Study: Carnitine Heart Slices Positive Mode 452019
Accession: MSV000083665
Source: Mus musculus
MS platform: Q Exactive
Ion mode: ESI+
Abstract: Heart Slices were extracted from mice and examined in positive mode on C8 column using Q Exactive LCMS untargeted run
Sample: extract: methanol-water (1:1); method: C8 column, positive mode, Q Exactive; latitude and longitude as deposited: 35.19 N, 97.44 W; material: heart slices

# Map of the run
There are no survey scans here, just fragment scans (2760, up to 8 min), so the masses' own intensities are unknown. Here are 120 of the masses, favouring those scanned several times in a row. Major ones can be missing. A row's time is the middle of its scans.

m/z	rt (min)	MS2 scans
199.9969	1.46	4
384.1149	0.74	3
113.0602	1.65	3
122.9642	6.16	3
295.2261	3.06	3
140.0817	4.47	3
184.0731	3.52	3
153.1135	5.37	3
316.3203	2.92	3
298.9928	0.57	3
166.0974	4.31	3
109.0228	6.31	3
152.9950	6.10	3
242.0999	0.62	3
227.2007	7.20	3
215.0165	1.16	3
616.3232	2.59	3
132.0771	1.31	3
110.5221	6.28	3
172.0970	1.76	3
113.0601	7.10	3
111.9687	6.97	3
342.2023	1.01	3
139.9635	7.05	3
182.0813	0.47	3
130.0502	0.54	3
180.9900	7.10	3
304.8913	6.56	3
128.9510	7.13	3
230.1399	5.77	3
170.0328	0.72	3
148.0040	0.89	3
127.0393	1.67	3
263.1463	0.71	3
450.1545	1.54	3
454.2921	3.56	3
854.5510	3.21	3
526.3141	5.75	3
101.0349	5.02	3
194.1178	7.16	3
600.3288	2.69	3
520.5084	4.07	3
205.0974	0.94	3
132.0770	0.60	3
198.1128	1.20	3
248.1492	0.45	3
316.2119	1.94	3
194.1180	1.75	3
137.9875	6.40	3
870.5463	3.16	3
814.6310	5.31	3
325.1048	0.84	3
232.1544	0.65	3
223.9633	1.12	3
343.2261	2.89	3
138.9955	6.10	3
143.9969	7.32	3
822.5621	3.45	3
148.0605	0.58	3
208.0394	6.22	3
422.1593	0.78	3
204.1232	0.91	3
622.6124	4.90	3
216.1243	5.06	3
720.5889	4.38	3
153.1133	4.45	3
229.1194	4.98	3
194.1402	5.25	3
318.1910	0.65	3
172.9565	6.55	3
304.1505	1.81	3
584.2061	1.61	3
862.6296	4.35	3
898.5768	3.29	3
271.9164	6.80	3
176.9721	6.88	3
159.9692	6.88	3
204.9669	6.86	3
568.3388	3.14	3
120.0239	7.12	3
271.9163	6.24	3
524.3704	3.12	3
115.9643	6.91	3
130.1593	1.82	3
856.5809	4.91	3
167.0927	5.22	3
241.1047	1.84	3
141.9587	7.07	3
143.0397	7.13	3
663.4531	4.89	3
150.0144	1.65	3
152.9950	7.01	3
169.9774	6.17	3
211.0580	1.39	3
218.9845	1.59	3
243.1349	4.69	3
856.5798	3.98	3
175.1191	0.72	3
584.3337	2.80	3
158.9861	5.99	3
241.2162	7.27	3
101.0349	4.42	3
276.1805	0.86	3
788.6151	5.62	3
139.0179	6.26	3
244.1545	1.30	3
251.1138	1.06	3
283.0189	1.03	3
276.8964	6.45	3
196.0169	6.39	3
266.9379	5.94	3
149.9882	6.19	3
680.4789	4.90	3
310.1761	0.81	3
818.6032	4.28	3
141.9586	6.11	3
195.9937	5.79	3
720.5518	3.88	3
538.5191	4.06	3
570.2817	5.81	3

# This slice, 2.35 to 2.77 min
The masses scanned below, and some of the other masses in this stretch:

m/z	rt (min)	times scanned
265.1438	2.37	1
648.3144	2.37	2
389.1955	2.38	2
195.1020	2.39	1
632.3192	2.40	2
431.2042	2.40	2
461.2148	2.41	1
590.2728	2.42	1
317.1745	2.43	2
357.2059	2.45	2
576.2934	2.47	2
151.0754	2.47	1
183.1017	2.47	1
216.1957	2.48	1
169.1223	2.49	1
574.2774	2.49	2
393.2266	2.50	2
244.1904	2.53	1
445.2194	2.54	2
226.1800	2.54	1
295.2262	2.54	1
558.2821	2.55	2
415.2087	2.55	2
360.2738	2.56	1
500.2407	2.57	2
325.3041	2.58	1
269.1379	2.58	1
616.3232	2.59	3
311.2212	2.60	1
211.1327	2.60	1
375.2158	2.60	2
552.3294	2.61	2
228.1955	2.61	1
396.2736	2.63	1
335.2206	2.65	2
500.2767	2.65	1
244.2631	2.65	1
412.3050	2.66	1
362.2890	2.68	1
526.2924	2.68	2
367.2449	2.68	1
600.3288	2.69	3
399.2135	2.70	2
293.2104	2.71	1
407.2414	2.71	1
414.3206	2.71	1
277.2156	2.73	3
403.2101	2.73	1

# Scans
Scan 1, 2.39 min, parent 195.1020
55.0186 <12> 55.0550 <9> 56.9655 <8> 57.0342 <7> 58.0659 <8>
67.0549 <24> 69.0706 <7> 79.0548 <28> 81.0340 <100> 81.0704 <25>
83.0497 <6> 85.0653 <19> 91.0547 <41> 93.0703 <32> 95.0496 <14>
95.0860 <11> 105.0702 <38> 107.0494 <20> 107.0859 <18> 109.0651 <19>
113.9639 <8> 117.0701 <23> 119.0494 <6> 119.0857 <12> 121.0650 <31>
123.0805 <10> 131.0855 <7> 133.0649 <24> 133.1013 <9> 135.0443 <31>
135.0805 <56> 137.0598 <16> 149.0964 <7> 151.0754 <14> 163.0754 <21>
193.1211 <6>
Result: Ion formula C11H15O3+; adduct and structure open. (p = 0.92).
Peaks: 55.0186 C3H3O+; 55.0550 C4H7+; 57.0342 C3H5O+; 67.0549 C5H7+; 69.0706 C5H9+; 79.0548 C6H7+; 81.0340 C5H5O+; 81.0704 C6H9+; 83.0497 C5H7O+; 85.0653 C5H9O+; 91.0547 C7H7+; 93.0703 C7H9+; 95.0496 C6H7O+; 95.0860 C7H11+; 105.0702 C8H9+; 107.0494 C7H7O+; 107.0859 C8H11+; 109.0651 C7H9O+; 117.0701 C9H9+; 119.0494 C8H7O+; 119.0857 C9H11+; 121.0650 C8H9O+; 123.0805 C8H11O+; 131.0855 C10H11+; 133.0649 C9H9O+; 133.1013 C10H13+; 135.0443 C8H7O2+; 135.0805 C9H11O+; 137.0598 C8H9O2+; 149.0964 C10H13O+; 151.0754 C9H11O2+; 163.0754 C10H11O2+

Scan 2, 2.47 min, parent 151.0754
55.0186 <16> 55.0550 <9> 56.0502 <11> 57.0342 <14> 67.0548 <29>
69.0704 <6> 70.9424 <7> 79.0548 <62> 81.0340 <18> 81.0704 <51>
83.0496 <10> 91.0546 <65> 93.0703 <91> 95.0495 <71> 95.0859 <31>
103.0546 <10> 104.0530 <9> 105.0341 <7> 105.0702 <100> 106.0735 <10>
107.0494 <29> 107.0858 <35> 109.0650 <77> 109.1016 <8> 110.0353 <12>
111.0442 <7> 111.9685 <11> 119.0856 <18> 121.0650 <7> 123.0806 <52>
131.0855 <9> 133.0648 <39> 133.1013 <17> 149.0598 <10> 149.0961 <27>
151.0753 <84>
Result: Ion formula C9H11O2+; adduct and structure open. (p = 0.92).
Peaks: 55.0186 C3H3O+; 55.0550 C4H7+; 57.0342 C3H5O+; 67.0548 C5H7+; 69.0704 C5H9+; 79.0548 C6H7+; 81.0340 C5H5O+; 81.0704 C6H9+; 83.0496 C5H7O+; 91.0546 C7H7+; 93.0703 C7H9+; 95.0495 C6H7O+; 95.0859 C7H11+; 103.0546 C8H7+; 105.0341 C7H5O+; 105.0702 C8H9+; 107.0494 C7H7O+; 107.0858 C8H11+; 109.0650 C7H9O+; 111.0442 C6H7O2+; 121.0650 C8H9O+; 123.0806 C8H11O+; 133.0648 C9H9O+; 151.0753 C9H11O2+ precursor

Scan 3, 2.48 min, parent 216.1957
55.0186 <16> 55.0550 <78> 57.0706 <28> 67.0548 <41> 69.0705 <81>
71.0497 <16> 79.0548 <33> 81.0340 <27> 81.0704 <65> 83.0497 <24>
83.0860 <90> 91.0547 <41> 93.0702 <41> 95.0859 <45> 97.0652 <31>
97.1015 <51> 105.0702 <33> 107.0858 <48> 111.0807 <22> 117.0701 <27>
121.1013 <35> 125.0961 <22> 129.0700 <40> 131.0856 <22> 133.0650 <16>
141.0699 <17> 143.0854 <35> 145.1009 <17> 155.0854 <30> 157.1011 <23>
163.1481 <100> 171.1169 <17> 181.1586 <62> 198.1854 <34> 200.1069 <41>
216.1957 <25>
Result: Ion formula C12H26NO2+; adduct and structure open. (p = 1.00).
Peaks: 55.0186 C3H3O+; 55.0550 C4H7+; 57.0706 C4H9+; 67.0548 C5H7+; 69.0705 C5H9+; 71.0497 C4H7O+; 79.0548 C6H7+; 81.0340 C5H5O+; 81.0704 C6H9+; 83.0497 C5H7O+; 83.0860 C6H11+; 91.0547 C7H7+; 93.0702 C7H9+; 95.0859 C7H11+; 97.0652 C6H9O+; 97.1015 C7H13+; 105.0702 C8H9+; 107.0858 C8H11+; 111.0807 C7H11O+; 121.1013 C9H13+; 163.1481 C12H19+; 181.1586 C12H21O+; 198.1854 C12H24NO+; 216.1957 C12H26NO2+ precursor

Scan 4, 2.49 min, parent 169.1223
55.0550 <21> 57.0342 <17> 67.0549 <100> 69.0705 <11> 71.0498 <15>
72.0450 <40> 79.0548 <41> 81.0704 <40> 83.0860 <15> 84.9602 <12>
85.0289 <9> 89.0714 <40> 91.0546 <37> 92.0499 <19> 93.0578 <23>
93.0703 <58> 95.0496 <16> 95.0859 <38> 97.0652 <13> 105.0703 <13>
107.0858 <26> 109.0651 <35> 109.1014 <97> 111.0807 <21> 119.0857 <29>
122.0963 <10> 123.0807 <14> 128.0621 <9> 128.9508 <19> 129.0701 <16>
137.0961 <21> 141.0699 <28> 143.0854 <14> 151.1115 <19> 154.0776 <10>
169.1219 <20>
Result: Ion formula C10H17O2+; adduct and structure open. (p = 1.00).
Peaks: 55.0550 C4H7+; 57.0342 C3H5O+; 67.0549 C5H7+; 69.0705 C5H9+; 71.0498 C4H7O+; 79.0548 C6H7+; 81.0704 C6H9+; 83.0860 C6H11+; 85.0289 C4H5O2+; 91.0546 C7H7+; 93.0703 C7H9+; 95.0496 C6H7O+; 95.0859 C7H11+; 97.0652 C6H9O+; 105.0703 C8H9+; 107.0858 C8H11+; 109.0651 C7H9O+; 109.1014 C8H13+; 111.0807 C7H11O+; 119.0857 C9H11+; 123.0807 C8H11O+; 137.0961 C9H13O+; 151.1115 C10H15O+; 169.1219 C10H17O2+ precursor

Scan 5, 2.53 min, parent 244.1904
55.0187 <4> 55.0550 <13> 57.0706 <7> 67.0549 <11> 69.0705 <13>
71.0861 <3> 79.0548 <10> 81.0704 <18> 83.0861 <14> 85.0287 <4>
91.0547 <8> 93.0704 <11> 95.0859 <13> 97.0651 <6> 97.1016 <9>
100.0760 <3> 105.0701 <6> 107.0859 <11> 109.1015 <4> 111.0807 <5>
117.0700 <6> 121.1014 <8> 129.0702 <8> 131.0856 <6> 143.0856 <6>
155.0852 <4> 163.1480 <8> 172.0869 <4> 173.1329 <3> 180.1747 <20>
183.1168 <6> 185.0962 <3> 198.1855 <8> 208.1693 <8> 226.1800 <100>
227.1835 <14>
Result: Likely formula C13H25NO3 ([M+H]+, ion C13H26NO3+). (p = 0.94). Likely class: Fatty Acyls.
Ranked candidates for C13H25NO3 [M+H]+: 13-amino-13-oxotridecanoic acid, NC(=O)CCCCCCCCCCCC(=O)O (in silico) 21%; not listed 79%
Peaks: 55.0187 C3H3O+; 55.0550 C4H7+; 57.0706 C4H9+; 67.0549 C5H7+; 69.0705 C5H9+; 79.0548 C6H7+; 81.0704 C6H9+; 83.0861 C6H11+; 91.0547 C7H7+; 93.0704 C7H9+; 95.0859 C7H11+; 97.0651 C6H9O+; 97.1016 C7H13+; 105.0701 C8H9+; 107.0859 C8H11+; 111.0807 C7H11O+; 117.0700 C9H9+; 121.1014 C9H13+; 129.0702 C10H9+; 131.0856 C10H11+; 163.1480 C12H19+; 180.1747 C12H22N+; 198.1855 C12H24NO+; 208.1693 C13H22NO+; 226.1800 C13H24NO2+

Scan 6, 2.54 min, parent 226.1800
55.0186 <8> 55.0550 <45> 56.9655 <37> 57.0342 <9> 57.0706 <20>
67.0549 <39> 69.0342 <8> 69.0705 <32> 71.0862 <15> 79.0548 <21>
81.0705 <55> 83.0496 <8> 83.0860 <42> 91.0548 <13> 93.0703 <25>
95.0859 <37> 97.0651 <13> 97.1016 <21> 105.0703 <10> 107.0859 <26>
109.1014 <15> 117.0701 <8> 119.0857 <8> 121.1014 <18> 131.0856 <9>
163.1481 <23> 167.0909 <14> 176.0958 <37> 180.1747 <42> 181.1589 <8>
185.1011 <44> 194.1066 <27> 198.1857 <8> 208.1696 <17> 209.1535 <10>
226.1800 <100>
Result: Appears at about the same time as scan 5, and together they fit one molecule, C13H25NO3, as [M+H]+ there and [M+H-H2O]+ here. So this ion is probably C13H24NO2+.
Ranked candidates for C13H25NO3 [M+H-H2O]+: 13-amino-13-oxotridecanoic acid, NC(=O)CCCCCCCCCCCC(=O)O (in silico) 11%; not listed 89%
Peaks: 55.0186 C3H3O+; 55.0550 C4H7+; 57.0342 C3H5O+; 57.0706 C4H9+; 67.0549 C5H7+; 69.0342 C4H5O+; 69.0705 C5H9+; 71.0862 C5H11+; 79.0548 C6H7+; 81.0705 C6H9+; 83.0496 C5H7O+; 83.0860 C6H11+; 91.0548 C7H7+; 93.0703 C7H9+; 95.0859 C7H11+; 97.0651 C6H9O+; 97.1016 C7H13+; 105.0703 C8H9+; 107.0859 C8H11+; 109.1014 C8H13+; 117.0701 C9H9+; 119.0857 C9H11+; 121.1014 C9H13+; 131.0856 C10H11+; 163.1481 C12H19+; 180.1747 C12H22N+; 181.1589 C12H21O+; 198.1857 C12H24NO+; 208.1696 C13H22NO+; 209.1535 C13H21O2+; 226.1800 C13H24NO2+ precursor

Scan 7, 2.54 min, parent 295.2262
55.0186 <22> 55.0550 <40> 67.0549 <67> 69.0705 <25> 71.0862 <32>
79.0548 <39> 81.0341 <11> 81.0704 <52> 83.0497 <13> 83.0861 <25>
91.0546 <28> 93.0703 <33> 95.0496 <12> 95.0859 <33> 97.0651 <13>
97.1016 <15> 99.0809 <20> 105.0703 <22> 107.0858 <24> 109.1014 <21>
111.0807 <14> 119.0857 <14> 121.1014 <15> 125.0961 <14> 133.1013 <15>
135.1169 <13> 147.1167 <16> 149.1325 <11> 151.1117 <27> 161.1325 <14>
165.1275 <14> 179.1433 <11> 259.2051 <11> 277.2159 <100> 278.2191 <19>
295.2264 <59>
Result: Ion formula C18H31O3+; adduct and structure open. (p = 1.00).
Peaks: 55.0186 C3H3O+; 55.0550 C4H7+; 67.0549 C5H7+; 69.0705 C5H9+; 71.0862 C5H11+; 79.0548 C6H7+; 81.0341 C5H5O+; 81.0704 C6H9+; 83.0497 C5H7O+; 83.0861 C6H11+; 91.0546 C7H7+; 93.0703 C7H9+; 95.0496 C6H7O+; 95.0859 C7H11+; 97.0651 C6H9O+; 97.1016 C7H13+; 99.0809 C6H11O+; 105.0703 C8H9+; 107.0858 C8H11+; 109.1014 C8H13+; 111.0807 C7H11O+; 119.0857 C9H11+; 121.1014 C9H13+; 125.0961 C8H13O+; 133.1013 C10H13+; 135.1169 C10H15+; 147.1167 C11H15+; 149.1325 C11H17+; 151.1117 C10H15O+; 161.1325 C12H17+; 165.1275 C11H17O+; 179.1433 C12H19O+; 259.2051 C18H27O+; 277.2159 C18H29O2+; 295.2264 C18H31O3+ precursor

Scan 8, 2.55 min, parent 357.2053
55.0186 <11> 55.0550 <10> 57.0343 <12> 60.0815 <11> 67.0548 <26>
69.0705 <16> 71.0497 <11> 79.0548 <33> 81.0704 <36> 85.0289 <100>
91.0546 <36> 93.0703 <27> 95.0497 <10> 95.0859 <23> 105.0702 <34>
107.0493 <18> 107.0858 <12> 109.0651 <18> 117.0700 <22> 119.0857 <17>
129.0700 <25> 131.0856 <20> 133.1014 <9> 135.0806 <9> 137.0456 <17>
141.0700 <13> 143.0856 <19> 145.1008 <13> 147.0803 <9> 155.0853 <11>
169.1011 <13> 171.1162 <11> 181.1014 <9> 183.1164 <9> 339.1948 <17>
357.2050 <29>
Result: Ion formula C22H29O4+; adduct and structure open. (p = 0.91).
Peaks: 55.0186 C3H3O+; 55.0550 C4H7+; 57.0343 C3H5O+; 67.0548 C5H7+; 69.0705 C5H9+; 71.0497 C4H7O+; 79.0548 C6H7+; 81.0704 C6H9+; 85.0289 C4H5O2+; 91.0546 C7H7+; 93.0703 C7H9+; 95.0497 C6H7O+; 95.0859 C7H11+; 105.0702 C8H9+; 107.0493 C7H7O+; 107.0858 C8H11+; 109.0651 C7H9O+; 117.0700 C9H9+; 119.0857 C9H11+; 129.0700 C10H9+; 131.0856 C10H11+; 133.1014 C10H13+; 135.0806 C9H11O+; 141.0700 C11H9+; 143.0856 C11H11+; 145.1008 C11H13+; 147.0803 C10H11O+; 155.0853 C12H11+; 169.1011 C13H13+; 181.1014 C14H13+; 357.2050 C22H29O4+ precursor

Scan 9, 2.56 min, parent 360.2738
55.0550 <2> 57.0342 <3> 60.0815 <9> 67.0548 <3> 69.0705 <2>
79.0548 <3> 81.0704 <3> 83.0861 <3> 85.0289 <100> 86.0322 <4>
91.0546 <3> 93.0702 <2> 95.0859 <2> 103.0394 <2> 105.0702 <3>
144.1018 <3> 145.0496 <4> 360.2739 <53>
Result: Fragments are those of a acylcarnitine. Mass fits CAR 12:0;O, C19H37NO5, as [M+H]+.
Peaks: 60.0815 C3H10N+; 85.0289 C4H5O2+; 145.0496 C6H9O4+; 360.2739 C19H38NO5+ precursor

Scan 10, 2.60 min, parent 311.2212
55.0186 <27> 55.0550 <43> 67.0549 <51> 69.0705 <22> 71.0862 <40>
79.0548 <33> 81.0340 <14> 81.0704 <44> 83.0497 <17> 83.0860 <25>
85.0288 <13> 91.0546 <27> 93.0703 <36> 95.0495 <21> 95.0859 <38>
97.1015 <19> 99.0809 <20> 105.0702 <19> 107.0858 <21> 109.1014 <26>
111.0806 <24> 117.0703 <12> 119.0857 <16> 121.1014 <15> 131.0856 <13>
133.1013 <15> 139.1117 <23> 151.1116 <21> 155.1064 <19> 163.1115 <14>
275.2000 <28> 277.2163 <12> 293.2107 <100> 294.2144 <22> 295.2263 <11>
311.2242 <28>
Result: Ion formula C18H31O4+; adduct and structure open. (p = 1.00).
Peaks: 55.0186 C3H3O+; 55.0550 C4H7+; 67.0549 C5H7+; 69.0705 C5H9+; 71.0862 C5H11+; 79.0548 C6H7+; 81.0340 C5H5O+; 81.0704 C6H9+; 83.0497 C5H7O+; 83.0860 C6H11+; 85.0288 C4H5O2+; 91.0546 C7H7+; 93.0703 C7H9+; 95.0495 C6H7O+; 95.0859 C7H11+; 97.1015 C7H13+; 99.0809 C6H11O+; 105.0702 C8H9+; 107.0858 C8H11+; 109.1014 C8H13+; 111.0806 C7H11O+; 117.0703 C9H9+; 119.0857 C9H11+; 121.1014 C9H13+; 131.0856 C10H11+; 133.1013 C10H13+; 139.1117 C9H15O+; 151.1116 C10H15O+; 155.1064 C9H15O2+; 163.1115 C11H15O+; 275.2000 C18H27O2+; 293.2107 C18H29O3+; 311.2242 C18H31O4+ precursor

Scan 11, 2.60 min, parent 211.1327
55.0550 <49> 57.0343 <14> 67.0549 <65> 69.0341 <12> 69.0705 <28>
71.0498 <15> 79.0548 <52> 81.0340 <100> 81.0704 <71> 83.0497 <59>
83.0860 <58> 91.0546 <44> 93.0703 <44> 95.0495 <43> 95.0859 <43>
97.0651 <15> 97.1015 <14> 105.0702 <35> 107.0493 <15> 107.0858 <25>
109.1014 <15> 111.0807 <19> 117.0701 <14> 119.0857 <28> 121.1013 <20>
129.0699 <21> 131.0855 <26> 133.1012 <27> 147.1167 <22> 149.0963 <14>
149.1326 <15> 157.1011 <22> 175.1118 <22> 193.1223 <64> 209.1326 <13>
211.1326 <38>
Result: Ion formula C12H19O3+; adduct and structure open. (p = 1.00).
Peaks: 55.0550 C4H7+; 57.0343 C3H5O+; 67.0549 C5H7+; 69.0341 C4H5O+; 69.0705 C5H9+; 71.0498 C4H7O+; 79.0548 C6H7+; 81.0340 C5H5O+; 81.0704 C6H9+; 83.0497 C5H7O+; 83.0860 C6H11+; 91.0546 C7H7+; 93.0703 C7H9+; 95.0495 C6H7O+; 95.0859 C7H11+; 97.0651 C6H9O+; 97.1015 C7H13+; 105.0702 C8H9+; 107.0493 C7H7O+; 107.0858 C8H11+; 109.1014 C8H13+; 111.0807 C7H11O+; 117.0701 C9H9+; 119.0857 C9H11+; 121.1013 C9H13+; 129.0699 C10H9+; 131.0855 C10H11+; 133.1012 C10H13+; 147.1167 C11H15+; 149.0963 C10H13O+; 149.1326 C11H17+; 157.1011 C12H13+; 175.1118 C12H15O+; 193.1223 C12H17O2+; 211.1326 C12H19O3+ precursor

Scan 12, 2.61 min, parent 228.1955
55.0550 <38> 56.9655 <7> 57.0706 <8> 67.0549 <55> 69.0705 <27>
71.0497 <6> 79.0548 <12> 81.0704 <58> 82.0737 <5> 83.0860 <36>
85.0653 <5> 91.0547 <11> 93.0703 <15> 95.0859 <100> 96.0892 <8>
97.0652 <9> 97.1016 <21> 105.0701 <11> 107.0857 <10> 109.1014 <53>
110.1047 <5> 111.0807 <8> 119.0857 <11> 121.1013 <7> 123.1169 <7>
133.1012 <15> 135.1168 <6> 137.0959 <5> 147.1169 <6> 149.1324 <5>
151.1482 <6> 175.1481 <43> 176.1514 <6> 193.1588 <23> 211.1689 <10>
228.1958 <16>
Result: Ion formula C13H26NO2+; adduct and structure open. (p = 0.99).
Peaks: 55.0550 C4H7+; 57.0706 C4H9+; 67.0549 C5H7+; 69.0705 C5H9+; 71.0497 C4H7O+; 79.0548 C6H7+; 81.0704 C6H9+; 83.0860 C6H11+; 85.0653 C5H9O+; 91.0547 C7H7+; 93.0703 C7H9+; 95.0859 C7H11+; 97.0652 C6H9O+; 97.1016 C7H13+; 105.0701 C8H9+; 107.0857 C8H11+; 109.1014 C8H13+; 111.0807 C7H11O+; 119.0857 C9H11+; 121.1013 C9H13+; 123.1169 C9H15+; 133.1012 C10H13+; 135.1168 C10H15+; 147.1169 C11H15+; 149.1324 C11H17+; 151.1482 C11H19+; 175.1481 C13H19+; 193.1588 C13H21O+; 211.1689 C13H23O2+; 228.1958 C13H26NO2+ precursor

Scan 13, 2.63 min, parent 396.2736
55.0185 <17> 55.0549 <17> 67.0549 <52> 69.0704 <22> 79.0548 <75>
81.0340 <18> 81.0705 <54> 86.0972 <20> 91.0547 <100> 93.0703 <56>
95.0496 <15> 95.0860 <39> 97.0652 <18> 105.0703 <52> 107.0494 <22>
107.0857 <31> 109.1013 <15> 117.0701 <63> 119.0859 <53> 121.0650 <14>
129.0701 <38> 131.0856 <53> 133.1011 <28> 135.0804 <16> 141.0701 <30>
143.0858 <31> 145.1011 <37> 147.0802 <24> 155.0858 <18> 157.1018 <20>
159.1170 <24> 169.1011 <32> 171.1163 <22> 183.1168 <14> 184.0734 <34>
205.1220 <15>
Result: Formula only (level 4): ion C22H38NO5+; adduct uncertain.
Peaks: 55.0185 C3H3O+; 55.0549 C4H7+; 67.0549 C5H7+; 69.0704 C5H9+; 79.0548 C6H7+; 81.0340 C5H5O+; 81.0705 C6H9+; 91.0547 C7H7+; 93.0703 C7H9+; 95.0496 C6H7O+; 95.0860 C7H11+; 97.0652 C6H9O+; 105.0703 C8H9+; 107.0494 C7H7O+; 107.0857 C8H11+; 109.1013 C8H13+; 117.0701 C9H9+; 119.0859 C9H11+; 121.0650 C8H9O+; 129.0701 C10H9+; 131.0856 C10H11+; 133.1011 C10H13+; 135.0804 C9H11O+; 141.0701 C11H9+; 143.0858 C11H11+; 145.1011 C11H13+; 147.0802 C10H11O+; 155.0858 C12H11+; 157.1018 C12H13+; 159.1170 C12H15+; 169.1011 C13H13+; 183.1168 C14H15+; 205.1220 C13H17O2+

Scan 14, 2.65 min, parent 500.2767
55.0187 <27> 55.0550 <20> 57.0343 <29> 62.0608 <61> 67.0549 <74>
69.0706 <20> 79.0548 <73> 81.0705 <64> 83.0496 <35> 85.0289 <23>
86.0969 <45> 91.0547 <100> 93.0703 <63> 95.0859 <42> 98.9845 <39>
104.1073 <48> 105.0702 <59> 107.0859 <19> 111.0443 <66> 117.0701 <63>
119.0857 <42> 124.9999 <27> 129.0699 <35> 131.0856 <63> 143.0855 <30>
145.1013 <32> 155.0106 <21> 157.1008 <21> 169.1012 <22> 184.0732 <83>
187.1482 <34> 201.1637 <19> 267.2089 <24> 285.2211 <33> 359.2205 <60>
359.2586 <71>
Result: Ion formula C25H43NO7P+; adduct and structure open. (p = 0.91). Likely class: Glycerophospholipids.
Peaks: 55.0187 C3H3O+; 55.0550 C4H7+; 57.0343 C3H5O+; 62.0608 C2H8NO+; 67.0549 C5H7+; 69.0706 C5H9+; 79.0548 C6H7+; 81.0705 C6H9+; 83.0496 C5H7O+; 85.0289 C4H5O2+; 86.0969 C5H12N+; 91.0547 C7H7+; 93.0703 C7H9+; 95.0859 C7H11+; 98.9845 H4O4P+; 104.1073 C5H14NO+; 105.0702 C8H9+; 107.0859 C8H11+; 111.0443 C6H7O2+; 117.0701 C9H9+; 119.0857 C9H11+; 124.9999 C2H6O4P+; 129.0699 C10H9+; 131.0856 C10H11+; 143.0855 C11H11+; 145.1013 C11H13+; 155.0106 C3H8O5P+; 157.1008 C12H13+; 169.1012 C13H13+; 184.0732 C5H15NO4P+; 187.1482 C14H19+; 201.1637 C15H21+; 267.2089 C13H32O3P+; 285.2211 C20H29O+; 359.2205 C15H36O7P+; 359.2586 C23H35O3+

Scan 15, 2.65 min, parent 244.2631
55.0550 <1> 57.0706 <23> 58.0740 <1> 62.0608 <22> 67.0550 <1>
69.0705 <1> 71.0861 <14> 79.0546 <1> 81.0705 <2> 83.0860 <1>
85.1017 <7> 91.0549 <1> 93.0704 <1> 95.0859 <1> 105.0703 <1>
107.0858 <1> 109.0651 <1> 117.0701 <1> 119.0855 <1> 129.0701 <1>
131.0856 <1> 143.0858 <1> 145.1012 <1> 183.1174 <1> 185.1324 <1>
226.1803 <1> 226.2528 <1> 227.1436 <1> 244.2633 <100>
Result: Likely formula C15H33NO ([M+H]+, ion C15H34NO+). (p = 0.96).
Ranked candidates for C15H33NO [M+H]+: 2-(tridecan-2-ylamino)ethanol, CCCCCCCCCCCC(C)NCCO 15%; not listed 85%
Peaks: 55.0550 C4H7+; 57.0706 C4H9+; 62.0608 C2H8NO+; 69.0705 C5H9+; 71.0861 C5H11+; 81.0705 C6H9+; 85.1017 C6H13+; 244.2633 C15H34NO+ precursor

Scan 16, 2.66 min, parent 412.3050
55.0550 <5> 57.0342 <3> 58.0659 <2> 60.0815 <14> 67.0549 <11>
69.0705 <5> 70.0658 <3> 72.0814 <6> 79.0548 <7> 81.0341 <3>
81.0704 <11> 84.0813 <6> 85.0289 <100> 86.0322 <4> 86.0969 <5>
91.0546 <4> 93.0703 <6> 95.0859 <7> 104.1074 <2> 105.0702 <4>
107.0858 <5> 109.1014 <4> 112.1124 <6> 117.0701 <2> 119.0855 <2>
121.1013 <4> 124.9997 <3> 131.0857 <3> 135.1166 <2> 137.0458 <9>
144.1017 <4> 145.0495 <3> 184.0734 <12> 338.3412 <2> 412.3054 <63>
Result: CAR 16:2;O, C23H41NO5, [M+H]+; acylcarnitine by its class-specific fragments.
Peaks: 55.0550 C4H7+; 60.0815 C3H10N+; 67.0549 C5H7+; 69.0705 C5H9+; 72.0814 C4H10N+; 79.0548 C6H7+; 81.0704 C6H9+; 84.0813 C5H10N+; 85.0289 C4H5O2+; 86.0969 C5H12N+; 91.0546 C7H7+; 93.0703 C7H9+; 95.0859 C7H11+; 107.0858 C8H11+; 109.1014 C8H13+; 112.1124 C7H14N+; 121.1013 C9H13+; 137.0458 C4H9O5+; 144.1017 C7H14NO2+; 412.3054 C23H42NO5+ precursor

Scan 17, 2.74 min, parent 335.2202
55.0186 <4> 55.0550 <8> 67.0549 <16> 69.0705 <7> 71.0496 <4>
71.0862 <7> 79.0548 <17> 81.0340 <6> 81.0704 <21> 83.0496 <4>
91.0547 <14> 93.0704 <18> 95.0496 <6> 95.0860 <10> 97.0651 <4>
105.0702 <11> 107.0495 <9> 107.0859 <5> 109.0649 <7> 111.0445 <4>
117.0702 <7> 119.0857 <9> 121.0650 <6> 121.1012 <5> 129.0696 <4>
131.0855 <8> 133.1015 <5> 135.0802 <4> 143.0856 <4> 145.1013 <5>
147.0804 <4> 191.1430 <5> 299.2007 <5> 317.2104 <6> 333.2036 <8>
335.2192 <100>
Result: Tentative: 7-hydroxy-1,4a-dimethyl-9-oxo-7-propan-2-yl-2,3,4,4b,5,6,10,10a-octahydrophenanthrene-1-carboxylic acid (C20H30O4, [M+H]+), CC(C)C1(O)C=C2C(=O)CC3C(C)(C(=O)O)CCCC3(C)C2CC1, or a close isomer. The isomer 14-deoxyandrographolide (C=C1CCC2C(C)(CO)C(O)CCC2(C)C1CCC1=CCOC1=O) fits about as well. Belongs to Lipids and lipid-like molecules / Prenol lipids.
Peaks: 55.0550 C4H7+; 67.0549 C5H7+; 69.0705 C5H9+; 79.0548 C6H7+; 81.0704 C6H9+; 91.0547 C7H7+; 93.0704 C7H9+; 95.0496 C6H7O+; 95.0860 C7H11+; 97.0651 C6H9O+; 105.0702 C8H9+; 107.0495 C7H7O+; 107.0859 C8H11+; 109.0649 C7H9O+; 117.0702 C9H9+; 119.0857 C9H11+; 121.0650 C8H9O+; 121.1012 C9H13+; 129.0696 C10H9+; 131.0855 C10H11+; 133.1015 C10H13+; 135.0802 C9H11O+; 143.0856 C11H11+; 145.1013 C11H13+; 147.0804 C10H11O+; 335.2192 C20H31O4+ precursor

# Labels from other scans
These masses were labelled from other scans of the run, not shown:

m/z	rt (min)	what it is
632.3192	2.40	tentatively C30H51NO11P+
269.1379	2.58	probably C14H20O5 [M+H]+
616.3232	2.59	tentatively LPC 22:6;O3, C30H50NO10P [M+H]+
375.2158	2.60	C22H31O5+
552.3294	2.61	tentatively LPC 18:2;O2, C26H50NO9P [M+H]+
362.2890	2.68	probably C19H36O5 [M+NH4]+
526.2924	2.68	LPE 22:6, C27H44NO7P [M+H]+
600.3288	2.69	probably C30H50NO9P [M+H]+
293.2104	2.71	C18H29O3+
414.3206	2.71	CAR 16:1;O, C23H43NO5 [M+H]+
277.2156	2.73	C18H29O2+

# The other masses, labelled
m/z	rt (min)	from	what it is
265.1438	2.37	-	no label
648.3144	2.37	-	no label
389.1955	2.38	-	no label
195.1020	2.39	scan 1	C11H15O3+
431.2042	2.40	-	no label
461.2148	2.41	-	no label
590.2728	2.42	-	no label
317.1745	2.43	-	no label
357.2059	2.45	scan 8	C22H29O4+
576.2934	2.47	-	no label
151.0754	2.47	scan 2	C9H11O2+
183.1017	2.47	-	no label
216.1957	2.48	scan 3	C12H26NO2+
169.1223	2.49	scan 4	C10H17O2+
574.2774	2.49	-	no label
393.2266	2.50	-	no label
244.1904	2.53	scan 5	probably C13H25NO3 [M+H]+
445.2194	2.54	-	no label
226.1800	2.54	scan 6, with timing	probably [M+H-H2O]+ of the molecule that gives 244.1904 (C13H25NO3)
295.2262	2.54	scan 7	C18H31O3+
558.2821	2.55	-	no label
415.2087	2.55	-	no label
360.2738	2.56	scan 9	CAR 12:0;O, C19H37NO5 [M+H]+
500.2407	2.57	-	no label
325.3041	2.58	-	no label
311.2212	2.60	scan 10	C18H31O4+
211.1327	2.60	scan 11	C12H19O3+
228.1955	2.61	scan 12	C13H26NO2+
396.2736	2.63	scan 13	C22H38NO5+
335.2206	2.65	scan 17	tentatively 7-hydroxy-1,4a-dimethyl-9-oxo-7-propan-2-yl-2,3,4,4b,5,6,10,10a-octahydrophenanthrene-1-carboxylic acid or an isomer, C20H30O4 [M+H]+
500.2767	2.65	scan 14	C25H43NO7P+
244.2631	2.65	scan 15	probably C15H33NO [M+H]+
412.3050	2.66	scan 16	CAR 16:2;O, C23H41NO5 [M+H]+
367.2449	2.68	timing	probably [M+Na]+ of the molecule that gives 362.2890 (C19H36O5)
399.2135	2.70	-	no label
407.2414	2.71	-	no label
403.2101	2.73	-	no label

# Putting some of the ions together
- At 2.53 min, 2 masses probably come from one molecule, C13H25NO3: 244.1904 [M+H]+ and 226.1800 [M+H-H2O]+.
- At 2.68 min, 2 masses probably come from one molecule, C19H36O5: 362.2890 [M+NH4]+ and 367.2449 [M+Na]+.